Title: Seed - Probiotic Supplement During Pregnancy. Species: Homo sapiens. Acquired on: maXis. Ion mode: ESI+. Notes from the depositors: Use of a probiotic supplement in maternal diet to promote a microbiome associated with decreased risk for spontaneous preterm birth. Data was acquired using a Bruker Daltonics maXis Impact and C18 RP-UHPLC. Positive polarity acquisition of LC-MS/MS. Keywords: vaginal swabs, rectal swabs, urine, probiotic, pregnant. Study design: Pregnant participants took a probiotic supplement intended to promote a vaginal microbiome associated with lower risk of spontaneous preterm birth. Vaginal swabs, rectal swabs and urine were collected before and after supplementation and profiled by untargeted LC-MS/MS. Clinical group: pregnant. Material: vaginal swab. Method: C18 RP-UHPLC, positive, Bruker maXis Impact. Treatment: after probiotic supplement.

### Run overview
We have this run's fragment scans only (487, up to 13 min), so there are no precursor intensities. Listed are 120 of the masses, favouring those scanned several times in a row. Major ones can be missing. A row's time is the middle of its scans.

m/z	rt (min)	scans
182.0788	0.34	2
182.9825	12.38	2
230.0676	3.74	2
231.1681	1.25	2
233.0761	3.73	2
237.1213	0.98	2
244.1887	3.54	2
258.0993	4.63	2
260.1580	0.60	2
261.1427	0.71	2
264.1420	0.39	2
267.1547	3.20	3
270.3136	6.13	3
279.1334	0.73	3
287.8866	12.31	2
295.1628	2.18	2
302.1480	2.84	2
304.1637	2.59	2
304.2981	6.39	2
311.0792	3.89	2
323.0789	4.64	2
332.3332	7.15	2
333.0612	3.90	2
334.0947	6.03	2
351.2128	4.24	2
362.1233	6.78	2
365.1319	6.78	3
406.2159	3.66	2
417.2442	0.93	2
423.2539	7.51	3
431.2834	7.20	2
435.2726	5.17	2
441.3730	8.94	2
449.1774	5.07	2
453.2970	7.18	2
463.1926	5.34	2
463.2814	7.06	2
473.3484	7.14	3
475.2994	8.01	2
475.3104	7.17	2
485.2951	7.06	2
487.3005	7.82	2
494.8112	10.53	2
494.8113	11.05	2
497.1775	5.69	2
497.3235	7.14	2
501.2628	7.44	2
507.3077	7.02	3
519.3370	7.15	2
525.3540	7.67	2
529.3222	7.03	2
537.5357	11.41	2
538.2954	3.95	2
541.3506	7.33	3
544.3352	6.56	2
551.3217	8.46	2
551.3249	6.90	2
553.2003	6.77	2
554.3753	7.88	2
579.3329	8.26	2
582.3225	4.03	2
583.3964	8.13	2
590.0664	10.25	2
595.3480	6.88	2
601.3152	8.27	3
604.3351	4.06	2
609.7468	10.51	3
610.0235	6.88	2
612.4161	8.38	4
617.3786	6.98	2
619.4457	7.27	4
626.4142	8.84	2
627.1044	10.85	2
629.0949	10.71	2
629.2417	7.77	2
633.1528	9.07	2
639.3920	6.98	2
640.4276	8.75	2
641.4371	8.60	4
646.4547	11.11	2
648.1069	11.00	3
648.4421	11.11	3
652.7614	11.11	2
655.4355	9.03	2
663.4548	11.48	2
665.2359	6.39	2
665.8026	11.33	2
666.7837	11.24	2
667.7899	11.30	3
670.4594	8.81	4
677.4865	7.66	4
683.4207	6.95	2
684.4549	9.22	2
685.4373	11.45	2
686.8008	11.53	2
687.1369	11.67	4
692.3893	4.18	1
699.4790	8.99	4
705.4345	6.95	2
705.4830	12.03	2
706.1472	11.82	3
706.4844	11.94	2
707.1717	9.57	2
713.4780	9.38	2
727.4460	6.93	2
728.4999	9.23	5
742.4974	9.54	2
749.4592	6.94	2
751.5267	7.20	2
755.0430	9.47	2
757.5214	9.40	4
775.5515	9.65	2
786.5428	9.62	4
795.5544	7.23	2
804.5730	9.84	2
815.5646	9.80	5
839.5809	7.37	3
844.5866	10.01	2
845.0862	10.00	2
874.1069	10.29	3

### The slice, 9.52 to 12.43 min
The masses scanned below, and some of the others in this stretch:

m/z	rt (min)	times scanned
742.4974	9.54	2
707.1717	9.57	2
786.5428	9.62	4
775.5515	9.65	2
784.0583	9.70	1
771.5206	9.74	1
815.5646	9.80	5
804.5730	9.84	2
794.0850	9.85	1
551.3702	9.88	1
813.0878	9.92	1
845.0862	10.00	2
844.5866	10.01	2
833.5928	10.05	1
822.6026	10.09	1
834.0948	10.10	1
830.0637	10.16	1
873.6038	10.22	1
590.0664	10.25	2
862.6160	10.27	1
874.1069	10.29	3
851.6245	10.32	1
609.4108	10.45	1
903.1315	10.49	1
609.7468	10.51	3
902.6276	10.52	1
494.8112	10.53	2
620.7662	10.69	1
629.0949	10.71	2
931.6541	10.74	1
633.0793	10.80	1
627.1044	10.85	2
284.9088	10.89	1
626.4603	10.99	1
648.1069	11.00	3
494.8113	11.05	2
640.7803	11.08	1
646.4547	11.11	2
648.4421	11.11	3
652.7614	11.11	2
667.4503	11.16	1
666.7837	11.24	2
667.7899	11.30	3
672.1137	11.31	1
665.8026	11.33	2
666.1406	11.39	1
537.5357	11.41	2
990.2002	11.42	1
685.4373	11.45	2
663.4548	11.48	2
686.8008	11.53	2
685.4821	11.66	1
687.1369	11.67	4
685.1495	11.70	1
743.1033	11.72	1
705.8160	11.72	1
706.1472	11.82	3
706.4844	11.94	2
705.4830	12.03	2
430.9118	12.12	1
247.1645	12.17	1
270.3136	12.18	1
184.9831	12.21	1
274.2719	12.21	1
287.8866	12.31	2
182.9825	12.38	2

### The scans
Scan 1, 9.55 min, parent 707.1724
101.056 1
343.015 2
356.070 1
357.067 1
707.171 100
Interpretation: Reads as siloxane background ion. This scan alone may not settle the call.

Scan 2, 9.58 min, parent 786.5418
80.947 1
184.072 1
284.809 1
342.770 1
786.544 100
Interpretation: Tentative composition C44H78NNaO7P+. Another ion of the same compound would help confirm this.

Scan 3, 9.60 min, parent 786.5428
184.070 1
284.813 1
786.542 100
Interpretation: Tentative composition C44H78NNaO7P+. Another ion of the same compound would help confirm this.

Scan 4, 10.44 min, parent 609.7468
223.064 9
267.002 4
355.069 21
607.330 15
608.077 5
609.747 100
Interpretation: Reads as siloxane background ion.

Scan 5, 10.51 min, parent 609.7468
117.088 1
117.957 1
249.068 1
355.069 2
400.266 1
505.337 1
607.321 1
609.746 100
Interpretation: Reads as siloxane background ion. This scan alone may not settle the call.

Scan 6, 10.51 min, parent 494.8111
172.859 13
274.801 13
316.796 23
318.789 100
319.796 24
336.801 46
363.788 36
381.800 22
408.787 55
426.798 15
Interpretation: Reads as inorganic or metal-containing ion.

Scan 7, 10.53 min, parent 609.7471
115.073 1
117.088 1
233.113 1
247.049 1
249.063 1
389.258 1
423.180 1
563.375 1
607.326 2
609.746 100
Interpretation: Reads as siloxane background ion. This scan alone may not settle the call.

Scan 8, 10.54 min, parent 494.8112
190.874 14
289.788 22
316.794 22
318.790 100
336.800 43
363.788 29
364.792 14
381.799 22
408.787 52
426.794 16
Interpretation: Reads as inorganic or metal-containing ion.

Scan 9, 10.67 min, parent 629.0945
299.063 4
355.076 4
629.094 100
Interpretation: Reads as siloxane background ion. This scan alone may not settle the call.

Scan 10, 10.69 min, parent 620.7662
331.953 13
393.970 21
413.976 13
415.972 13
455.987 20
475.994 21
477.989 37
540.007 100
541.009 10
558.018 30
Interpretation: Reads as inorganic or metal-containing ion.

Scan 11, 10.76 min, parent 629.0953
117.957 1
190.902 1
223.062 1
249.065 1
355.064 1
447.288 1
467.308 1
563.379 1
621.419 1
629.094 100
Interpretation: Reads as siloxane background ion. This scan alone may not settle the call.

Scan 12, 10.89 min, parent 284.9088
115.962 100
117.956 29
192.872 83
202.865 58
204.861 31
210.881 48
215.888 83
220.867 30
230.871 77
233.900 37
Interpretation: Reads as inorganic or metal-containing ion.

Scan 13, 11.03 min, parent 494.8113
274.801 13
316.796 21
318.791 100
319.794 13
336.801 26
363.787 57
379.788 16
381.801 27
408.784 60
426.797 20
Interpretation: Reads as inorganic or metal-containing ion.

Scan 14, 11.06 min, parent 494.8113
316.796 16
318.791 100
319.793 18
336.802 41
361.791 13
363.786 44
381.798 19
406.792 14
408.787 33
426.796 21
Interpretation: Reads as inorganic or metal-containing ion.

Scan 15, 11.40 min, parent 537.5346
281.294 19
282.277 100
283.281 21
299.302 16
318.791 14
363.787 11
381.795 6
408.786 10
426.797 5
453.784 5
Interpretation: [M+H]+ of C34H68N2O2; a weak lead is N-[2-(hexadecanoylamino)ethyl]hexadecanamide, CCCCCCCCCCCCCCCC(=O)NCCNC(=O)CCCCCCCCCCCCCCC or something close to it. Likely class: Fatty Acyls.
Peak formulas, by exact mass:
  281.294 C18H37N2+
  282.277 C18H36NO+
  299.302 C18H39N2O+

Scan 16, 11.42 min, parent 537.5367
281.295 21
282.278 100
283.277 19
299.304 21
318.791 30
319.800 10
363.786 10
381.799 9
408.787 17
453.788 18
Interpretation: [M+H]+ of C34H68N2O2; a weak lead is N-[2-(hexadecanoylamino)ethyl]hexadecanamide, CCCCCCCCCCCCCCCC(=O)NCCNC(=O)CCCCCCCCCCCCCCC or something close to it. This scan alone may not settle the call.
Peak formulas, by exact mass:
  281.295 C18H37N2+
  282.278 C18H36NO+
  299.304 C18H39N2O+

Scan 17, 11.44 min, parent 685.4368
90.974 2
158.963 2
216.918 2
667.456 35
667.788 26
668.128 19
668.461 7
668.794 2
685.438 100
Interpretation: Tentative composition C42H63NaO4P+. Another ion of the same compound would help confirm this.

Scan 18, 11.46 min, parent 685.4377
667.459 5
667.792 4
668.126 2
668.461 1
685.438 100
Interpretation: Tentative composition C42H63NaO4P+. Another ion of the same compound would help confirm this.

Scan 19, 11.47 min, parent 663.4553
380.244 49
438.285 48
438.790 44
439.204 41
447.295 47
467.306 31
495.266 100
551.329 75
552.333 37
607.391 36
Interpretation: Tentative composition C42H64O4P+. Likely class: Organic phosphoric acids and derivatives.
Structure candidates for C42H63O4P [M+H]+, most likely first:
  Tris(2,4-di-tert-butylphenyl)phosphate, CC(C)(C)c1ccc(OP(=O)(Oc2ccc(C(C)(C)C)cc2C(C)(C)C)Oc2ccc(C(C)(C)C)cc2C(C)(C)C)c(C(C)(C)C)c1: 0.47
  none of these: 0.53
Peak formulas, by exact mass:
  439.204 C26H32O4P+
  447.295 C27H44O3P+
  495.266 C30H40O4P+
  551.329 C34H48O4P+
  607.391 C38H56O4P+ loss of C4H8

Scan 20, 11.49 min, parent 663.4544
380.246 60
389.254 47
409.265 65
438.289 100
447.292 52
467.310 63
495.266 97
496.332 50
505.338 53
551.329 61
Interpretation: Tentative composition C42H64O4P+. This scan alone may not settle the call.

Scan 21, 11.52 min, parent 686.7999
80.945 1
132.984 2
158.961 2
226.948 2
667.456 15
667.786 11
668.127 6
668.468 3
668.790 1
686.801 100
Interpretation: Reads as inorganic or metal-containing ion. This scan alone may not settle the call.

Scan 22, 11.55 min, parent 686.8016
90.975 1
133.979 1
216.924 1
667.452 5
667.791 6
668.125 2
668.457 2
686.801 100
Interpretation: Reads as inorganic or metal-containing ion. This scan alone may not settle the call.

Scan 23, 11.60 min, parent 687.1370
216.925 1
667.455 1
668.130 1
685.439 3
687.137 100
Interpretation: Reads as inorganic or metal-containing ion. This scan alone may not settle the call.

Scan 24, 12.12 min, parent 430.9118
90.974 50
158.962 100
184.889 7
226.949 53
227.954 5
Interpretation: Reads as salt cluster ion.

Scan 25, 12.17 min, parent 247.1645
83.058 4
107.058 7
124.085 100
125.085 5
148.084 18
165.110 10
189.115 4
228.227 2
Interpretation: Tentative composition C12H19N6+.
Peak formulas, by exact mass:
  107.058 C6H7N2+
  124.085 C6H10N3+
  189.115 C10H13N4+ loss of C2H6N2

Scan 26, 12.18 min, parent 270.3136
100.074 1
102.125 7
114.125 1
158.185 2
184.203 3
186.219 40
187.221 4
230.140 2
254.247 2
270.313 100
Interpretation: Composition C18H40N+; not identified further. Likely class: Organonitrogen compounds. This scan alone may not settle the call.
Peak formulas, by exact mass:
  186.219 C12H28N+ loss of C6H12
  270.313 precursor

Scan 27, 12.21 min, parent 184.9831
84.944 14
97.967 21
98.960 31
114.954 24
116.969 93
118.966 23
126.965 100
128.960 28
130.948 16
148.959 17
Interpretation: Reads as inorganic or metal-containing ion.

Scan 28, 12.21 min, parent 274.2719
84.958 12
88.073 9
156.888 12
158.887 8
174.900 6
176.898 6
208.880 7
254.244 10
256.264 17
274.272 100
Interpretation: Composition C16H36NO2+; not identified further. This scan alone may not settle the call.

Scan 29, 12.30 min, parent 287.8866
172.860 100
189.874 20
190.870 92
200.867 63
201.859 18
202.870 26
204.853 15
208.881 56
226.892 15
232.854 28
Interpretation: Reads as inorganic or metal-containing ion.

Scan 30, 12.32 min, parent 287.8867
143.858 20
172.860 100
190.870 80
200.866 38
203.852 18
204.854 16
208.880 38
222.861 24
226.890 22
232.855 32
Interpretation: Reads as inorganic or metal-containing ion.

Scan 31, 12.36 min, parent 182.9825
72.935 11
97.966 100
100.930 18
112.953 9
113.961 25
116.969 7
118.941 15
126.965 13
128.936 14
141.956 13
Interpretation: Reads as inorganic or metal-containing ion.

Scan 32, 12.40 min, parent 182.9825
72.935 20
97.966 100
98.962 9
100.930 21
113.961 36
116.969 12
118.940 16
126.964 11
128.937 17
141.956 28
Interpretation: Reads as inorganic or metal-containing ion.

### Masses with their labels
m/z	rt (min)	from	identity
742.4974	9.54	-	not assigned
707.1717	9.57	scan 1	probably a siloxane background ion
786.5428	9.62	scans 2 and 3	tentatively C44H78NNaO7P+
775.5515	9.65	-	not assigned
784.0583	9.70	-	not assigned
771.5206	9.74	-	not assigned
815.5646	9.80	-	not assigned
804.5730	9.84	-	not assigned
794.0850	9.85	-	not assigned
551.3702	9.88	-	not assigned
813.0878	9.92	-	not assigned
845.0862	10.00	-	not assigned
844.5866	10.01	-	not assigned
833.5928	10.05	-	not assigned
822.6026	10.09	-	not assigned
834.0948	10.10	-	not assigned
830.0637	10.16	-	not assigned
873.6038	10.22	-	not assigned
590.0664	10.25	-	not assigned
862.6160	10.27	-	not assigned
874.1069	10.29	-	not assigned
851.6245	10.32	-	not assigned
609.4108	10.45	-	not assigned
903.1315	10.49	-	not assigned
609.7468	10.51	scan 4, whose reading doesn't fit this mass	not assigned
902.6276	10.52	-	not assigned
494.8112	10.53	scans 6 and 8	probably an inorganic or metal-containing ion
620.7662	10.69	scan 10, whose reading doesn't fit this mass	not assigned
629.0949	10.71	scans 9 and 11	probably a siloxane background ion
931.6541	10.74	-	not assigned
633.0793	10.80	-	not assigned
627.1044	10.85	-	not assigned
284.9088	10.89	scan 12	probably an inorganic or metal-containing ion
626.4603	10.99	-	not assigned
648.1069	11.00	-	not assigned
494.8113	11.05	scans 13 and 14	probably an inorganic or metal-containing ion
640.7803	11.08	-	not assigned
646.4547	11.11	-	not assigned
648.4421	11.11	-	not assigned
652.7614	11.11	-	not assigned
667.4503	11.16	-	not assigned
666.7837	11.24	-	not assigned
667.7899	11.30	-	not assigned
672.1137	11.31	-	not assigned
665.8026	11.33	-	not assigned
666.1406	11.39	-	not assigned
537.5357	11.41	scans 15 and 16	tentatively N-[2-(hexadecanoylamino)ethyl]hexadecanamide or an isomer, C34H68N2O2 [M+H]+, usually a lab contaminant
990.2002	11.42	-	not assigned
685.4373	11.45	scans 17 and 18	tentatively C42H63NaO4P+
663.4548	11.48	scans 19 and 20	tentatively C42H64O4P+
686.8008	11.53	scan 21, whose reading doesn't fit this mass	not assigned
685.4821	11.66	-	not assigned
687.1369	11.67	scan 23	probably an inorganic or metal-containing ion
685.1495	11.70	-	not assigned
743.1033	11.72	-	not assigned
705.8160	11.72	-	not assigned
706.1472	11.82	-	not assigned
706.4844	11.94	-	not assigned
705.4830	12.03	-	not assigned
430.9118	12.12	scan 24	probably a salt cluster ion
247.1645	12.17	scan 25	tentatively C12H19N6+
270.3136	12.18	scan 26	probably C18H40N+
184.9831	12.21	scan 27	probably an inorganic or metal-containing ion
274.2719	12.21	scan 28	probably C16H36NO2+
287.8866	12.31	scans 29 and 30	probably an inorganic or metal-containing ion
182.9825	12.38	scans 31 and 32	probably an inorganic or metal-containing ion